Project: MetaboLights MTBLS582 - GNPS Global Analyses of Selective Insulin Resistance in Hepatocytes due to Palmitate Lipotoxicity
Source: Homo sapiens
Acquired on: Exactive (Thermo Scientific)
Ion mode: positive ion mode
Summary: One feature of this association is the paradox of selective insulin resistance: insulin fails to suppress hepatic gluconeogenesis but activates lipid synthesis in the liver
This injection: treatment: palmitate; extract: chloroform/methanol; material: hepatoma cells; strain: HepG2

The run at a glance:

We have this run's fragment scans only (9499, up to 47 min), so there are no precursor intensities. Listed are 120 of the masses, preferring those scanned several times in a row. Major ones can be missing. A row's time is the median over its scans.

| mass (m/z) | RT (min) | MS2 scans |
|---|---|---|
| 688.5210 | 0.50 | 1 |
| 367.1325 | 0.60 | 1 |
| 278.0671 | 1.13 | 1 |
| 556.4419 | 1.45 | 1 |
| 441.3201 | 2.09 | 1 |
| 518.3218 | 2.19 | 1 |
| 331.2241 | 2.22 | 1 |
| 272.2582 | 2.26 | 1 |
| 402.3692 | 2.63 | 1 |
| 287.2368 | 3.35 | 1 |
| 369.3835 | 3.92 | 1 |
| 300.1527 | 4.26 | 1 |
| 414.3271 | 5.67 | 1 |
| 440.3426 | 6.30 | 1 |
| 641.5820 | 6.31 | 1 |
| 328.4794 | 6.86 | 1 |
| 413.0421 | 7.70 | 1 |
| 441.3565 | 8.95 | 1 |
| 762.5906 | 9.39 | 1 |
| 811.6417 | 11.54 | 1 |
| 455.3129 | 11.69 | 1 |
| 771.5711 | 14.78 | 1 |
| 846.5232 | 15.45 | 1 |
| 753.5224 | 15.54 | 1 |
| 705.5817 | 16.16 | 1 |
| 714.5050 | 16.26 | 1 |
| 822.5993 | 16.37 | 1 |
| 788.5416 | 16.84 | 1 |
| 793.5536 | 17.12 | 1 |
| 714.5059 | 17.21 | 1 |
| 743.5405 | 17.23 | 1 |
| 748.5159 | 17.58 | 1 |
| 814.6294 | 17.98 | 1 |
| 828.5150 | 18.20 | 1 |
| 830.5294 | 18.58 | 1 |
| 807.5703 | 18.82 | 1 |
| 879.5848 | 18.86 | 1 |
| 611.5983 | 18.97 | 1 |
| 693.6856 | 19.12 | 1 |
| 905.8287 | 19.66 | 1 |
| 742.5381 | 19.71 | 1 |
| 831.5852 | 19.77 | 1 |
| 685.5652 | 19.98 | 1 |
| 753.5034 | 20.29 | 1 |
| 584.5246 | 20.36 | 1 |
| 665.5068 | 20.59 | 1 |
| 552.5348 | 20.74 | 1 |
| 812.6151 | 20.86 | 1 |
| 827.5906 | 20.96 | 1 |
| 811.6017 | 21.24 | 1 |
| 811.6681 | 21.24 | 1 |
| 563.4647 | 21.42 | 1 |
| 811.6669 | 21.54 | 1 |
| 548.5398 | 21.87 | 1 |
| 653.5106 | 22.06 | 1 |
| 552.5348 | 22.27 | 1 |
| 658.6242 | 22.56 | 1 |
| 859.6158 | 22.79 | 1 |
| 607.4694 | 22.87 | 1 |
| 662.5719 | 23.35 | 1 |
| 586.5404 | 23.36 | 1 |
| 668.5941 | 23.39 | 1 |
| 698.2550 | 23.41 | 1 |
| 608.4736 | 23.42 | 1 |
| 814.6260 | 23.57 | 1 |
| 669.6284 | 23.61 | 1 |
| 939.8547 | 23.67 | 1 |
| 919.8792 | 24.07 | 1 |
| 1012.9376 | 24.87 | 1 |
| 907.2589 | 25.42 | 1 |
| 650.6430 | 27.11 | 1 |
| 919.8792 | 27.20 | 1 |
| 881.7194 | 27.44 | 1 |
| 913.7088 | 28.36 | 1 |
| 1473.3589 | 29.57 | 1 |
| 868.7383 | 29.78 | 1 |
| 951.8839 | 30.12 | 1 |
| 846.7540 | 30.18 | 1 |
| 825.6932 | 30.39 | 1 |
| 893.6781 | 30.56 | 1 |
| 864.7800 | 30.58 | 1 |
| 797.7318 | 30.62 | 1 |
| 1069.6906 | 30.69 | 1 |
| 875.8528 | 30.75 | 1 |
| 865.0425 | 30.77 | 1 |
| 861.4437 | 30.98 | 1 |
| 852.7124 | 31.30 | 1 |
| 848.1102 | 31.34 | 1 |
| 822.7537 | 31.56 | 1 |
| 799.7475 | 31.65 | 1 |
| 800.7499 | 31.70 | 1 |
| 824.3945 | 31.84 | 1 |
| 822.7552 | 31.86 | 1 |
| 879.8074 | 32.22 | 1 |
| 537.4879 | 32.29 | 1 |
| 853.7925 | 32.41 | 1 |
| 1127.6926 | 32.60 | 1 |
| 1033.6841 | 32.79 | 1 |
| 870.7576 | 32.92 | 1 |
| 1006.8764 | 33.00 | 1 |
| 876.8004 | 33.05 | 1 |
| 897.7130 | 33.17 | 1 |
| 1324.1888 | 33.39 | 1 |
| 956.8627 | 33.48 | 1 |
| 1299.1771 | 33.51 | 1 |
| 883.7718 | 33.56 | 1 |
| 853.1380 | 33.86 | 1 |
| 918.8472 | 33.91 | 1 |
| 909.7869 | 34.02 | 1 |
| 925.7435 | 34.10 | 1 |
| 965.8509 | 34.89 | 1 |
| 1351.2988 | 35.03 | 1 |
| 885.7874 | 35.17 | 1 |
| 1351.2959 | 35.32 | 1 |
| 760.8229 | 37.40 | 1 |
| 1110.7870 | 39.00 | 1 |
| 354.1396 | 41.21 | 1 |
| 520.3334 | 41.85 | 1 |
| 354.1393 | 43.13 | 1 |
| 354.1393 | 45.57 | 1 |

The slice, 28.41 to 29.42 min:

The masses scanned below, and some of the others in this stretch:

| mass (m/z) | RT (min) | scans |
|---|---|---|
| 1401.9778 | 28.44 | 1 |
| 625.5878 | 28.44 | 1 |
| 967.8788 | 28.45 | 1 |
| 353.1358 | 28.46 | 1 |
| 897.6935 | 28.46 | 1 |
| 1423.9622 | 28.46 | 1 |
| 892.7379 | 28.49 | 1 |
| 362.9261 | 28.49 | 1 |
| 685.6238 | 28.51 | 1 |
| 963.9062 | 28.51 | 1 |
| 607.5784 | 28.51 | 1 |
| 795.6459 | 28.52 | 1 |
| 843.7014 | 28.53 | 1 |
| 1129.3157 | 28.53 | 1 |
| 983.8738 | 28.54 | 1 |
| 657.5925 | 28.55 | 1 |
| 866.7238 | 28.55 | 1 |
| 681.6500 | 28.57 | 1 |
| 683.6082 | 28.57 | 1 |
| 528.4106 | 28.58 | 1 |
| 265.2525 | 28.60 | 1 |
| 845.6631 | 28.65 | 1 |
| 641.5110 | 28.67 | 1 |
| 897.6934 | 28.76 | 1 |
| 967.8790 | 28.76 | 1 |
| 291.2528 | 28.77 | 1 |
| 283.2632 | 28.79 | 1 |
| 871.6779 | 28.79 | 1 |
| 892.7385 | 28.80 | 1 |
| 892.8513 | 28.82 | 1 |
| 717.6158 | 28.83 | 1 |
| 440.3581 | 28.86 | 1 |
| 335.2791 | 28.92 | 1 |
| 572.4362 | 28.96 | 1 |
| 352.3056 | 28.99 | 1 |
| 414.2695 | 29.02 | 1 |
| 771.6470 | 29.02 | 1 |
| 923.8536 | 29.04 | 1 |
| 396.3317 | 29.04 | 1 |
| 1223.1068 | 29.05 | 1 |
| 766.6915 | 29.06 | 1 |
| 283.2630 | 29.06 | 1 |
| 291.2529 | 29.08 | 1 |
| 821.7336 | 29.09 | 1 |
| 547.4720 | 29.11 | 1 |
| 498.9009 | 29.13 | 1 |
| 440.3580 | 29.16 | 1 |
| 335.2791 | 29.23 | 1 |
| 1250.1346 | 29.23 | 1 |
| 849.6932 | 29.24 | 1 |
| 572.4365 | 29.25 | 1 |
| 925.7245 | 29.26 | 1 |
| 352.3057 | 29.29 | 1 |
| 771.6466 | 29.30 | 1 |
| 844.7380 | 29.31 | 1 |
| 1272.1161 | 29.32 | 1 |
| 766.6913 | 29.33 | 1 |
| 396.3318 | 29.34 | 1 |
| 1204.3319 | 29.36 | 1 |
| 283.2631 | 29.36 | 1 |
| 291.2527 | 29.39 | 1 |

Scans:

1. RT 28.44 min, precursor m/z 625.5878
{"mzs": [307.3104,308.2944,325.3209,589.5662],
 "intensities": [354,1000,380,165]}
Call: The ion is C38H77N2O4+.

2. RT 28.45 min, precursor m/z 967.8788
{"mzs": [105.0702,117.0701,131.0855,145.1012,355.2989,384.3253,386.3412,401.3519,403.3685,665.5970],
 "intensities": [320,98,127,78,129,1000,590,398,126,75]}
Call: Small ions: 145.1012 C11H13+, 131.0855 C10H11+, 117.0701 C9H9+, 105.0702 C8H9+.

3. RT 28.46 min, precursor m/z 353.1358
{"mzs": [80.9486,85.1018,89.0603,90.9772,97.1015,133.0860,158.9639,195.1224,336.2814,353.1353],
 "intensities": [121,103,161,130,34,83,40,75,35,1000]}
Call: Small ions: 133.0860 C6H13O3+, 97.1015 C7H13+, 89.0603 C4H9O2+, 85.1018 C6H13+. Commonly read as 133.0860 (polyethylene glycol unit), 89.0603 (polyethylene glycol unit), though other structures fit.

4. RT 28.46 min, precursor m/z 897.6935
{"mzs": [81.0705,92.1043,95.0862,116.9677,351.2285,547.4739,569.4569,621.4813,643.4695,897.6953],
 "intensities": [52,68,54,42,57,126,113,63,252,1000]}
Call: The ion is C57H94NaO6+.

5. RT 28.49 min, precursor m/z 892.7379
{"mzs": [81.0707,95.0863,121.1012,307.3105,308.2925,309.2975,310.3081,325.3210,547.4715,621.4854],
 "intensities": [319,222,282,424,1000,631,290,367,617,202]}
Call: The ion is C57H98NO6+.

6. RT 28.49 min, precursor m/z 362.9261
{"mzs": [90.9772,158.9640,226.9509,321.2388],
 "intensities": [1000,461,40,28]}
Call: Reads as salt cluster ion. (p = 0.94)

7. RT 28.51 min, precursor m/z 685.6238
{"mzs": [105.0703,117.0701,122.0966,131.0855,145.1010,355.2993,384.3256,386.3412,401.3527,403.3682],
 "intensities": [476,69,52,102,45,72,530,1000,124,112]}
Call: Tentative composition C44H81N2O3+.

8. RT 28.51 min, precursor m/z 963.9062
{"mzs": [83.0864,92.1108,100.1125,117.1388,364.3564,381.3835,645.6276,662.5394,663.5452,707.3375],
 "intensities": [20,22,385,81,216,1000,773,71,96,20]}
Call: Small ions: 117.1388 C6H17N2+, 100.1125 C6H14N+.

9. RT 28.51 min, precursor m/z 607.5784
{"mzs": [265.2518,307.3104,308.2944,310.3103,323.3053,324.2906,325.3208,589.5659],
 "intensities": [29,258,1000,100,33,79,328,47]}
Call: Ion C38H75N2O3+, likely [M+H]+ of C38H74N2O3; structure open.

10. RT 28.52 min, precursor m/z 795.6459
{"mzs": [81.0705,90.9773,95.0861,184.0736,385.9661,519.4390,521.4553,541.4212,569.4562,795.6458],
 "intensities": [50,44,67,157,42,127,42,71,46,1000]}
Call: Small ions: 95.0861 C7H11+, 81.0705 C6H9+.

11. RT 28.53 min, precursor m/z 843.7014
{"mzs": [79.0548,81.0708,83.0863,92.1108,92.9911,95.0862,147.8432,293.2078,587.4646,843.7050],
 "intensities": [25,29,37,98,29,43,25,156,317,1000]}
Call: Small ions: 95.0862 C7H11+, 83.0863 C6H11+, 79.0548 C6H7+.

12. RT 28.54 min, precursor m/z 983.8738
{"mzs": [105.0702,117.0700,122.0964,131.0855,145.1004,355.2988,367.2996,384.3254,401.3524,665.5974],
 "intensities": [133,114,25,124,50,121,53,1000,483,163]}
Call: Small ions: 131.0855 C10H11+, 117.0700 C9H9+, 105.0702 C8H9+.

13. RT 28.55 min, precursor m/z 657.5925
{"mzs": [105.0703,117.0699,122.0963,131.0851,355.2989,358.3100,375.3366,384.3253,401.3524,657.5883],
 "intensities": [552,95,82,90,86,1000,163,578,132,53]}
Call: Tentative composition C42H77N2O3+.

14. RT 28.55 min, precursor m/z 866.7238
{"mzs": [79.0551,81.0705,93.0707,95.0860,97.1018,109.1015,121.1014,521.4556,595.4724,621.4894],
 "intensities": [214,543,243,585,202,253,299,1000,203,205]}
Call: Lipid: TG 52:7 (C55H92O6, [M+NH4]+). Sum composition; the individual chains are not resolved.
Assigned peaks: 79.0551: C6H7+ | 81.0705: C6H9+ | 93.0707: C7H9+ | 95.0860: C7H11+ | 97.1018: C7H13+ | 109.1015: C8H13+ | 121.1014: C9H13+ | 595.4724: C39H63O4+ | 621.4894: C41H65O4+

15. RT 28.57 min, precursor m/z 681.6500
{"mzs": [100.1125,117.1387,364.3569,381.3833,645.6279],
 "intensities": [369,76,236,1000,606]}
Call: Small ions: 117.1387 C6H17N2+, 100.1125 C6H14N+.

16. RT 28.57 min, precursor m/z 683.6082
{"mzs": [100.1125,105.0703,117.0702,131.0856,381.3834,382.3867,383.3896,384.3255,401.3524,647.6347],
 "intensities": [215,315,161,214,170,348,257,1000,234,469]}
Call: Losses from the precursor: HCl to 647.6347. Small ions: 131.0856 C10H11+, 117.0702 C9H9+, 105.0703 C8H9+, 100.1125 C6H14N+.

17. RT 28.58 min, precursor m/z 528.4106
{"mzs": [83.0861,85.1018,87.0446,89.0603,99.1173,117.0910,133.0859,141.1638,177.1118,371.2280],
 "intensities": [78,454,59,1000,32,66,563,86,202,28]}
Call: [M+NH4]+ of C26H54O9; a weak lead is CCCCCCCCCCOCCOCCOCCOCCOCCOCCOCCOCCO or something close to it. (p = 0.69). Class: Organooxygen compounds.
Assigned peaks: 83.0861: C6H11+ | 85.1018: C6H13+ | 87.0446: C4H7O2+ | 89.0603: C4H9O2+ | 117.0910: C6H13O2+ | 133.0859: C6H13O3+ | 141.1638: C10H21+ | 177.1118: C8H17O4+

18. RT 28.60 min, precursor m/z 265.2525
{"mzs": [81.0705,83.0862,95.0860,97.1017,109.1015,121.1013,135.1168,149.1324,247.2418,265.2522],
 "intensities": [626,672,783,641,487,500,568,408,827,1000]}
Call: The ion is C18H33O+. (p = 1.00).
Assigned peaks: 81.0705: C6H9+ | 83.0862: C6H11+ | 95.0860: C7H11+ | 97.1017: C7H13+ | 109.1015: C8H13+ | 121.1013: C9H13+ | 135.1168: C10H15+ | 149.1324: C11H17+ | 265.2522: C18H33O+ (precursor)

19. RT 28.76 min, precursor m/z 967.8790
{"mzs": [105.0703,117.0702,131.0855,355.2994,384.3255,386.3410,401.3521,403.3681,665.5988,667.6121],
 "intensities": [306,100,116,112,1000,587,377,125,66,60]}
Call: Small ions: 117.0702 C9H9+, 105.0703 C8H9+.

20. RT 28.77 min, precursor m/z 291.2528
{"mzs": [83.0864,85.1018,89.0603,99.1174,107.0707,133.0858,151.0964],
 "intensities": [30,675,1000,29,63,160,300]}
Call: Ion C16H35O4+, likely [M+H]+ of C16H34O4; structure open. (p = 1.00). Class: Organooxygen compounds.
Assigned peaks: 85.1018: C6H13+ | 107.0707: C4H11O3+ | 151.0964: C6H15O4+

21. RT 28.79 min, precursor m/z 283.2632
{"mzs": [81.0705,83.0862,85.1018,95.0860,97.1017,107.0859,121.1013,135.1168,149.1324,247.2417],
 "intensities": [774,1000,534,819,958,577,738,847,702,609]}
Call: The ion is C18H35O2+. (p = 1.00).
Assigned peaks: 81.0705: C6H9+ | 83.0862: C6H11+ | 85.1018: C6H13+ | 95.0860: C7H11+ | 97.1017: C7H13+ | 107.0859: C8H11+ | 121.1013: C9H13+ | 135.1168: C10H15+ | 149.1324: C11H17+

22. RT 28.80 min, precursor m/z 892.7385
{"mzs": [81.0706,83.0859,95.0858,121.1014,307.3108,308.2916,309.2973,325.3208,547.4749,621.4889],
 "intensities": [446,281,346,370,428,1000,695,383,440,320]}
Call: Level 3: TG 54:8 | C57H94O6 | [M+NH4]+.
Assigned peaks: 81.0706: C6H9+ | 83.0859: C6H11+ | 95.0858: C7H11+ | 121.1014: C9H13+ | 547.4749: C35H63O4+ | 621.4889: C41H65O4+

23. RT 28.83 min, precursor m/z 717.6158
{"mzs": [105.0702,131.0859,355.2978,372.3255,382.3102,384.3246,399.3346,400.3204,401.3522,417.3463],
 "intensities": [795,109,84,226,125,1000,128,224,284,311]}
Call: Small ions: 131.0859 C10H11+, 105.0702 C8H9+.

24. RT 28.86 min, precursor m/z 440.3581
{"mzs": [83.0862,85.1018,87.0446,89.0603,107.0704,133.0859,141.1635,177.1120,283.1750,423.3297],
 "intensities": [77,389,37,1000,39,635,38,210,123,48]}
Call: Ion C22H50NO7+, likely [M+NH4]+ of C22H46O7; structure open. (p = 0.99).
Chance of each structure for C22H46O7 [M+NH4]+: CCCCCCCCCCOCCOCCOCCOCCOCCOCCO (0.45) | CC(C)CCCCCCCOCCOCCOCCOCCOCCOCCO (0.06) | something else (0.49)
Assigned peaks: 83.0862: C6H11+ | 85.1018: C6H13+ | 89.0603: C4H9O2+ | 133.0859: C6H13O3+ | 177.1120: C8H17O4+

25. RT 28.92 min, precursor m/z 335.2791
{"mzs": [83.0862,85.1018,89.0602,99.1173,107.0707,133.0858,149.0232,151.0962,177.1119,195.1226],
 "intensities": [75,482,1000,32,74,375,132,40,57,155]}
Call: Ion C18H39O5+, likely [M+H]+ of C18H38O5; structure open. (p = 0.98).
Assigned peaks: 83.0862: C6H11+ | 85.1018: C6H13+ | 107.0707: C4H11O3+ | 195.1226: C8H19O5+

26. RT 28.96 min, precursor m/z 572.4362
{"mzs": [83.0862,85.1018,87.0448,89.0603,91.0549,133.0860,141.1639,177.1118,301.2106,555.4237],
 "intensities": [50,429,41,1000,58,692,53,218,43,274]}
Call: Ion C28H62NO10+, likely [M+NH4]+ of C28H58O10; structure open. (p = 0.97).
Chance of each structure for C28H58O10 [M+NH4]+: CCCCCCCCCCOCCOCCOCCOCCOCCOCCOCCOCCOCCO (0.41) | CC(C)CCCCCCCOCCOCCOCCOCCOCCOCCOCCOCCOCCO (0.05) | something else (0.54)
Assigned peaks: 83.0862: C6H11+ | 85.1018: C6H13+ | 87.0448: C4H7O2+ | 89.0603: C4H9O2+ | 91.0549: C7H7+ | 133.0860: C6H13O3+ | 141.1639: C10H21+

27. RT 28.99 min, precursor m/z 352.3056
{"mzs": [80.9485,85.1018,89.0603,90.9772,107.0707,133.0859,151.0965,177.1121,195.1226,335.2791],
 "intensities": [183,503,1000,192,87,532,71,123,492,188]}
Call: Ion C18H42NO5+, likely [M+NH4]+ of C18H38O5; structure open. (p = 0.97).
Chance of each structure for C18H38O5 [M+NH4]+: 2-[2-[2-(2-decoxyethoxy)ethoxy]ethoxy]ethanol, CCCCCCCCCCOCCOCCOCCOCCO (0.20) | 2-[2-[2-[2-(8-methylnonoxy)ethoxy]ethoxy]ethoxy]ethanol, CC(C)CCCCCCCOCCOCCOCCOCCO (0.05) | something else (0.75)
Assigned peaks: 85.1018: C6H13+ | 107.0707: C4H11O3+ | 151.0965: C6H15O4+ | 195.1226: C8H19O5+

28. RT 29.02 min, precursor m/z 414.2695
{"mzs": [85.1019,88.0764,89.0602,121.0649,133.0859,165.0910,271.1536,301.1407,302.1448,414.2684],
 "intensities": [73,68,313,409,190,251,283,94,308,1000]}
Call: Tentative composition C18H40NO9+. This spectrum alone may not be enough to confirm it. (p = 0.61).
Assigned peaks: 85.1019: C6H13+ | 89.0602: C4H9O2+ | 121.0649: C8H9O+ | 133.0859: C6H13O3+ | 165.0910: C10H13O2+ | 302.1448: C10H24NO9+ | 414.2684: C18H40NO9+ (precursor)

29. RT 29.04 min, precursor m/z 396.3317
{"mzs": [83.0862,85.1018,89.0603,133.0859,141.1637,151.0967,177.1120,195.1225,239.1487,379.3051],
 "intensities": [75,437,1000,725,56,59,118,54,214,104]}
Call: Ion C20H46NO6+, likely [M+NH4]+ of C20H42O6; structure open. (p = 0.97).
Chance of each structure for C20H42O6 [M+NH4]+: 2-[2-[2-[2-(2-decoxyethoxy)ethoxy]ethoxy]ethoxy]ethanol, CCCCCCCCCCOCCOCCOCCOCCOCCO (0.52) | CCCCC(C)CCCCOCCOCCOCCOCCOCCO (0.06) | CCCCCCC(C)CCOCCOCCOCCOCCOCCO (0.05) | CC(C)CCCCCCCOCCOCCOCCOCCOCCO (0.04) | CCCCCC(C)CCCOCCOCCOCCOCCOCCO (0.04) | something else (0.29)
Assigned peaks: 83.0862: C6H11+ | 85.1018: C6H13+ | 89.0603: C4H9O2+ | 133.0859: C6H13O3+ | 141.1637: C10H21+ | 151.0967: C6H15O4+ | 177.1120: C8H17O4+ | 195.1225: C8H19O5+

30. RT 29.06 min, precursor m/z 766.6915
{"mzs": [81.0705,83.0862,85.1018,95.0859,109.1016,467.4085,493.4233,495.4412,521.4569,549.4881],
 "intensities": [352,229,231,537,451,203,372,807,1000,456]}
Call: Level 3: TG 44:1 | C47H88O6 | [M+NH4]+. Sum composition; the individual chains are not resolved.
Assigned peaks: 81.0705: C6H9+ | 83.0862: C6H11+ | 85.1018: C6H13+ | 95.0859: C7H11+ | 109.1016: C8H13+ | 495.4412: C31H59O4+ | 521.4569: C33H61O4+ | 549.4881: C35H65O4+

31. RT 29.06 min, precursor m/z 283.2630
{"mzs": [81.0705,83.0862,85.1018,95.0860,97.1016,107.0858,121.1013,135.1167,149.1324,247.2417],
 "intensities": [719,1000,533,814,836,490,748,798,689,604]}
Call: The ion is C18H35O2+. (p = 1.00).
Assigned peaks: 81.0705: C6H9+ | 83.0862: C6H11+ | 85.1018: C6H13+ | 95.0860: C7H11+ | 97.1016: C7H13+ | 107.0858: C8H11+ | 121.1013: C9H13+ | 135.1167: C10H15+ | 149.1324: C11H17+

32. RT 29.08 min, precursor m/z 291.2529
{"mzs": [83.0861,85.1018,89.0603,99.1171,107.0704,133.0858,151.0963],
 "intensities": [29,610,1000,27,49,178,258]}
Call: Ion C16H35O4+, likely [M+H]+ of C16H34O4; structure open. (p = 1.00). Class: Organooxygen compounds.
Assigned peaks: 85.1018: C6H13+ | 107.0704: C4H11O3+ | 151.0963: C6H15O4+

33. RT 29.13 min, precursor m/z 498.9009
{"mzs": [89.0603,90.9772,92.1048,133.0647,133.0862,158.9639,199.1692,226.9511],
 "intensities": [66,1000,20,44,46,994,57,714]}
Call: Reads as salt cluster ion. (p = 0.96)

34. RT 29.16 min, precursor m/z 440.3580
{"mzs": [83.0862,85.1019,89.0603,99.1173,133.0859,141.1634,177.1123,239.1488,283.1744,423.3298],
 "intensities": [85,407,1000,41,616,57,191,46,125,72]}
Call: Ion C22H50NO7+, likely [M+NH4]+ of C22H46O7; structure open. (p = 0.99).
Chance of each structure for C22H46O7 [M+NH4]+: CCCCCCCCCCOCCOCCOCCOCCOCCOCCO (0.45) | CC(C)CCCCCCCOCCOCCOCCOCCOCCOCCO (0.06) | something else (0.49)
Assigned peaks: 83.0862: C6H11+ | 85.1019: C6H13+ | 89.0603: C4H9O2+ | 99.1173: C7H15+ | 133.0859: C6H13O3+ | 141.1634: C10H21+ | 177.1123: C8H17O4+ | 239.1488: C10H23O6+

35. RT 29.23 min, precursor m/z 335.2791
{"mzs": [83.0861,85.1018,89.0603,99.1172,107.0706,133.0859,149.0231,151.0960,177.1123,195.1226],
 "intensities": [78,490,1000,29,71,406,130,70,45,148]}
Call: Ion C18H39O5+, likely [M+H]+ of C18H38O5; structure open. (p = 0.98). Class: Organooxygen compounds.
Assigned peaks: 83.0861: C6H11+ | 85.1018: C6H13+ | 107.0706: C4H11O3+ | 195.1226: C8H19O5+

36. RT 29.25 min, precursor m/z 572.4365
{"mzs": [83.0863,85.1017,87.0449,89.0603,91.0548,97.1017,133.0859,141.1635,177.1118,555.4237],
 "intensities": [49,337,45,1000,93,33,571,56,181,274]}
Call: Ion C28H62NO10+, likely [M+NH4]+ of C28H58O10; structure open. (p = 0.97).
Chance of each structure for C28H58O10 [M+NH4]+: CCCCCCCCCCOCCOCCOCCOCCOCCOCCOCCOCCOCCO (0.41) | CC(C)CCCCCCCOCCOCCOCCOCCOCCOCCOCCOCCOCCO (0.05) | something else (0.54)
Assigned peaks: 83.0863: C6H11+ | 85.1017: C6H13+ | 87.0449: C4H7O2+ | 89.0603: C4H9O2+ | 91.0548: C7H7+ | 133.0859: C6H13O3+ | 141.1635: C10H21+ | 177.1118: C8H17O4+

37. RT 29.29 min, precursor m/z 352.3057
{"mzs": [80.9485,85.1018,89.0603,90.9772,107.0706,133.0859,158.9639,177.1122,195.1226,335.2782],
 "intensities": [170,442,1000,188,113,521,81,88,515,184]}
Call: Ion C18H42NO5+, likely [M+NH4]+ of C18H38O5; structure open. (p = 0.98).
Chance of each structure for C18H38O5 [M+NH4]+: 2-[2-[2-(2-decoxyethoxy)ethoxy]ethoxy]ethanol, CCCCCCCCCCOCCOCCOCCOCCO (0.20) | 2-[2-[2-[2-(8-methylnonoxy)ethoxy]ethoxy]ethoxy]ethanol, CC(C)CCCCCCCOCCOCCOCCOCCO (0.05) | something else (0.75)
Assigned peaks: 85.1018: C6H13+ | 107.0706: C4H11O3+ | 195.1226: C8H19O5+

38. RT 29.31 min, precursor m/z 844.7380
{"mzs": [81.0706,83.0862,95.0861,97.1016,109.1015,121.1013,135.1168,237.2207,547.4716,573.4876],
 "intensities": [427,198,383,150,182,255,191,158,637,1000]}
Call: Lipid: TG 50:4 (C53H94O6, [M+NH4]+).
Assigned peaks: 81.0706: C6H9+ | 83.0862: C6H11+ | 95.0861: C7H11+ | 97.1016: C7H13+ | 109.1015: C8H13+ | 121.1013: C9H13+ | 135.1168: C10H15+

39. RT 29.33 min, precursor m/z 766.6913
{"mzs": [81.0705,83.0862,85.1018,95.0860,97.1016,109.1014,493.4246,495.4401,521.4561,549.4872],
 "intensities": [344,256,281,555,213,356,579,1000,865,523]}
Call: [M+NH4]+ of TG 44:1, C47H88O6 (rule-based lipid annotation). Only the total of carbons and double bonds is known.
Assigned peaks: 81.0705: C6H9+ | 83.0862: C6H11+ | 85.1018: C6H13+ | 95.0860: C7H11+ | 97.1016: C7H13+ | 109.1014: C8H13+

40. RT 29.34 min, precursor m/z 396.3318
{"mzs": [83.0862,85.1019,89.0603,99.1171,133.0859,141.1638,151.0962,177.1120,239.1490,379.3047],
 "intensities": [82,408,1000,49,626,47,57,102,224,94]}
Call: Ion C20H46NO6+, likely [M+NH4]+ of C20H42O6; structure open. (p = 0.97).
Chance of each structure for C20H42O6 [M+NH4]+: 2-[2-[2-[2-(2-decoxyethoxy)ethoxy]ethoxy]ethoxy]ethanol, CCCCCCCCCCOCCOCCOCCOCCOCCO (0.52) | CCCCC(C)CCCCOCCOCCOCCOCCOCCO (0.06) | CCCCCCC(C)CCOCCOCCOCCOCCOCCO (0.05) | CC(C)CCCCCCCOCCOCCOCCOCCOCCO (0.04) | CCCCCC(C)CCCOCCOCCOCCOCCOCCO (0.04) | something else (0.29)
Assigned peaks: 83.0862: C6H11+ | 85.1019: C6H13+ | 89.0603: C4H9O2+ | 99.1171: C7H15+ | 133.0859: C6H13O3+ | 141.1638: C10H21+ | 151.0962: C6H15O4+ | 177.1120: C8H17O4+ | 239.1490: C10H23O6+

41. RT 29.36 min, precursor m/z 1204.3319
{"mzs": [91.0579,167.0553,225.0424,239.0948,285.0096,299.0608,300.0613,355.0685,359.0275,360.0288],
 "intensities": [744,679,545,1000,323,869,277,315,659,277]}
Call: Reads as siloxane background ion. (p = 0.95)

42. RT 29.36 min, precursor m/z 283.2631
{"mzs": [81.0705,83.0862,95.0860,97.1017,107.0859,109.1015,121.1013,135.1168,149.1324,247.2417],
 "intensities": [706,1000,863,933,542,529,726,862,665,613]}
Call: The ion is C18H35O2+. (p = 1.00).
Assigned peaks: 81.0705: C6H9+ | 83.0862: C6H11+ | 95.0860: C7H11+ | 97.1017: C7H13+ | 107.0859: C8H11+ | 109.1015: C8H13+ | 121.1013: C9H13+ | 135.1168: C10H15+ | 149.1324: C11H17+

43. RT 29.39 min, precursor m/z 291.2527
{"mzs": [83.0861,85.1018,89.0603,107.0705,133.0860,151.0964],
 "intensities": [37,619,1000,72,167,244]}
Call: Ion C16H35O4+, likely [M+H]+ of C16H34O4; structure open. (p = 1.00).
Assigned peaks: 85.1018: C6H13+ | 107.0705: C4H11O3+ | 151.0964: C6H15O4+

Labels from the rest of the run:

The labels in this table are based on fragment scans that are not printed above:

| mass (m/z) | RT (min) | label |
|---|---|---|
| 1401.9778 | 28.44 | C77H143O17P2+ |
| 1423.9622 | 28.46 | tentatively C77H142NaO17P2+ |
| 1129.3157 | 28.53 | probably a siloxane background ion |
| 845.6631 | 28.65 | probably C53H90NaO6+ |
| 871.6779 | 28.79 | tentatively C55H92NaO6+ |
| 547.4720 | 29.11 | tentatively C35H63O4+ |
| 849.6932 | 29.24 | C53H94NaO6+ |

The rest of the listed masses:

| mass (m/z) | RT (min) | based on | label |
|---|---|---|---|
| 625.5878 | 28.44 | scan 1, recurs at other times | probably C38H77N2O4+ (perhaps background, or a peak's tail) |
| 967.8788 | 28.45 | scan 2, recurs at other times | unknown (perhaps background, or a peak's tail) |
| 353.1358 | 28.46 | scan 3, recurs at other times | unknown (perhaps background, or a peak's tail) |
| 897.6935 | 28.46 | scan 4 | probably C57H94NaO6+ |
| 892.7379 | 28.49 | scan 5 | probably C57H98NO6+ |
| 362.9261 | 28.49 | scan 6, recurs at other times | probably a salt cluster ion (perhaps background, or a peak's tail) |
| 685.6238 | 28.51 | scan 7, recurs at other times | tentatively C44H81N2O3+ (perhaps background, or a peak's tail) |
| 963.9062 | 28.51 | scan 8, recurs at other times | unknown (perhaps background, or a peak's tail) |
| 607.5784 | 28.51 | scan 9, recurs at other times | probably C38H74N2O3 [M+H]+ (perhaps background, or a peak's tail) |
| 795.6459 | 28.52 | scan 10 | unknown |
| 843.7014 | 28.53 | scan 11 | unknown |
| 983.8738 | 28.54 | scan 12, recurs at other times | unknown (perhaps background, or a peak's tail) |
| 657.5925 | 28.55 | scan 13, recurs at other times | tentatively C42H77N2O3+ (perhaps background, or a peak's tail) |
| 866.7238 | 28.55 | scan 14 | TG 52:7, C55H92O6 [M+NH4]+ |
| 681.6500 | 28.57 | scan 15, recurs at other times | unknown (perhaps background, or a peak's tail) |
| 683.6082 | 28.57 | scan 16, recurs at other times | unknown (perhaps background, or a peak's tail) |
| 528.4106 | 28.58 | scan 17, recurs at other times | tentatively CCCCCCCCCCOCCOCCOCCOCCOCCOCCOCCOCCO or an isomer, C26H54O9 [M+NH4]+, usually a lab contaminant (perhaps background, or a peak's tail) |
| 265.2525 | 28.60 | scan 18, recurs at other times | C18H33O+ (perhaps background, or a peak's tail) |
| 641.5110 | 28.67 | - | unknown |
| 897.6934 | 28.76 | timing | probably [M+Na]+ of the molecule that gives 892.7385 (TG 54:8) |
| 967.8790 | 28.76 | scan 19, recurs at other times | unknown (perhaps background, or a peak's tail) |
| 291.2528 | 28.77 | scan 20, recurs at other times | probably C16H34O4 [M+H]+ (perhaps background, or a peak's tail) |
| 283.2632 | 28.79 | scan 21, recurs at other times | C18H35O2+ (perhaps background, or a peak's tail) |
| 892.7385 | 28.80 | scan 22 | TG 54:8, C57H94O6 [M+NH4]+ |
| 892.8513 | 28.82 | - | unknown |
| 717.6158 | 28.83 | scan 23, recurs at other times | unknown (perhaps background, or a peak's tail) |
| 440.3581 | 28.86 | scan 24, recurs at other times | probably C22H46O7 [M+NH4]+ (perhaps background, or a peak's tail) |
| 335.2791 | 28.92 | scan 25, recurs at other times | probably C18H38O5 [M+H]+ (perhaps background, or a peak's tail) |
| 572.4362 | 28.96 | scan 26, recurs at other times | probably C28H58O10 [M+NH4]+ (perhaps background, or a peak's tail) |
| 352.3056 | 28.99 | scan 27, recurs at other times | probably C18H38O5 [M+NH4]+ (perhaps background, or a peak's tail) |
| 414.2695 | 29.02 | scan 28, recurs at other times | tentatively C18H40NO9+ (perhaps background, or a peak's tail) |
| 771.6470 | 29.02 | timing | probably [M+Na]+ of the molecule that gives 766.6915 (TG 44:1) |
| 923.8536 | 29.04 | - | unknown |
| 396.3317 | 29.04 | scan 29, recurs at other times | probably C20H42O6 [M+NH4]+ (perhaps background, or a peak's tail) |
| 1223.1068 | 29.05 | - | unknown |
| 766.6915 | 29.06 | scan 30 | TG 44:1, C47H88O6 [M+NH4]+ |
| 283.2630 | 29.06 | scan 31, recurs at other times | C18H35O2+ (perhaps background, or a peak's tail) |
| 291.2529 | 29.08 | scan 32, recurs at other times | probably C16H34O4 [M+H]+ (perhaps background, or a peak's tail) |
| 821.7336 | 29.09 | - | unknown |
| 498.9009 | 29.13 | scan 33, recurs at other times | probably a salt cluster ion (perhaps background, or a peak's tail) |
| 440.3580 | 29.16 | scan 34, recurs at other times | probably C22H46O7 [M+NH4]+ (perhaps background, or a peak's tail) |
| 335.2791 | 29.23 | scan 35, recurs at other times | probably C18H38O5 [M+H]+ (perhaps background, or a peak's tail) |
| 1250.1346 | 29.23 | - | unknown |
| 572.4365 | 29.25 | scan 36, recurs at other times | probably C28H58O10 [M+NH4]+ (perhaps background, or a peak's tail) |
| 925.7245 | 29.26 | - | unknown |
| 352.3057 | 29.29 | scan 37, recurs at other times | probably C18H38O5 [M+NH4]+ (perhaps background, or a peak's tail) |
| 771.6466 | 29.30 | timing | probably [M+Na]+ of the molecule that gives 766.6913 (TG 44:1) |
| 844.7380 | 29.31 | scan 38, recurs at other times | TG 50:4, C53H94O6 [M+NH4]+ (perhaps background, or a peak's tail) |
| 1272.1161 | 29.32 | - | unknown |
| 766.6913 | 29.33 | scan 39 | TG 44:1, C47H88O6 [M+NH4]+ |
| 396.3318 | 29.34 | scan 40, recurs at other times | probably C20H42O6 [M+NH4]+ (perhaps background, or a peak's tail) |
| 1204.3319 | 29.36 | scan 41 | probably a siloxane background ion |
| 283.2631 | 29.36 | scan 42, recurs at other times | C18H35O2+ (perhaps background, or a peak's tail) |
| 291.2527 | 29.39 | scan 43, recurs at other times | probably C16H34O4 [M+H]+ (perhaps background, or a peak's tail) |

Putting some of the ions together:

- At 28.80 min, 2 masses probably come from one molecule, TG 54:8 (C57H94O6): 892.7385 [M+NH4]+ and 897.6934 [M+Na]+.
- At 29.06 min, 2 masses probably come from one molecule, TG 44:1 (C47H88O6): 766.6915 [M+NH4]+ and 771.6470 [M+Na]+.
- At 29.33 min, 2 masses probably come from one molecule, TG 44:1 (C47H88O6): 766.6913 [M+NH4]+ and 771.6466 [M+Na]+.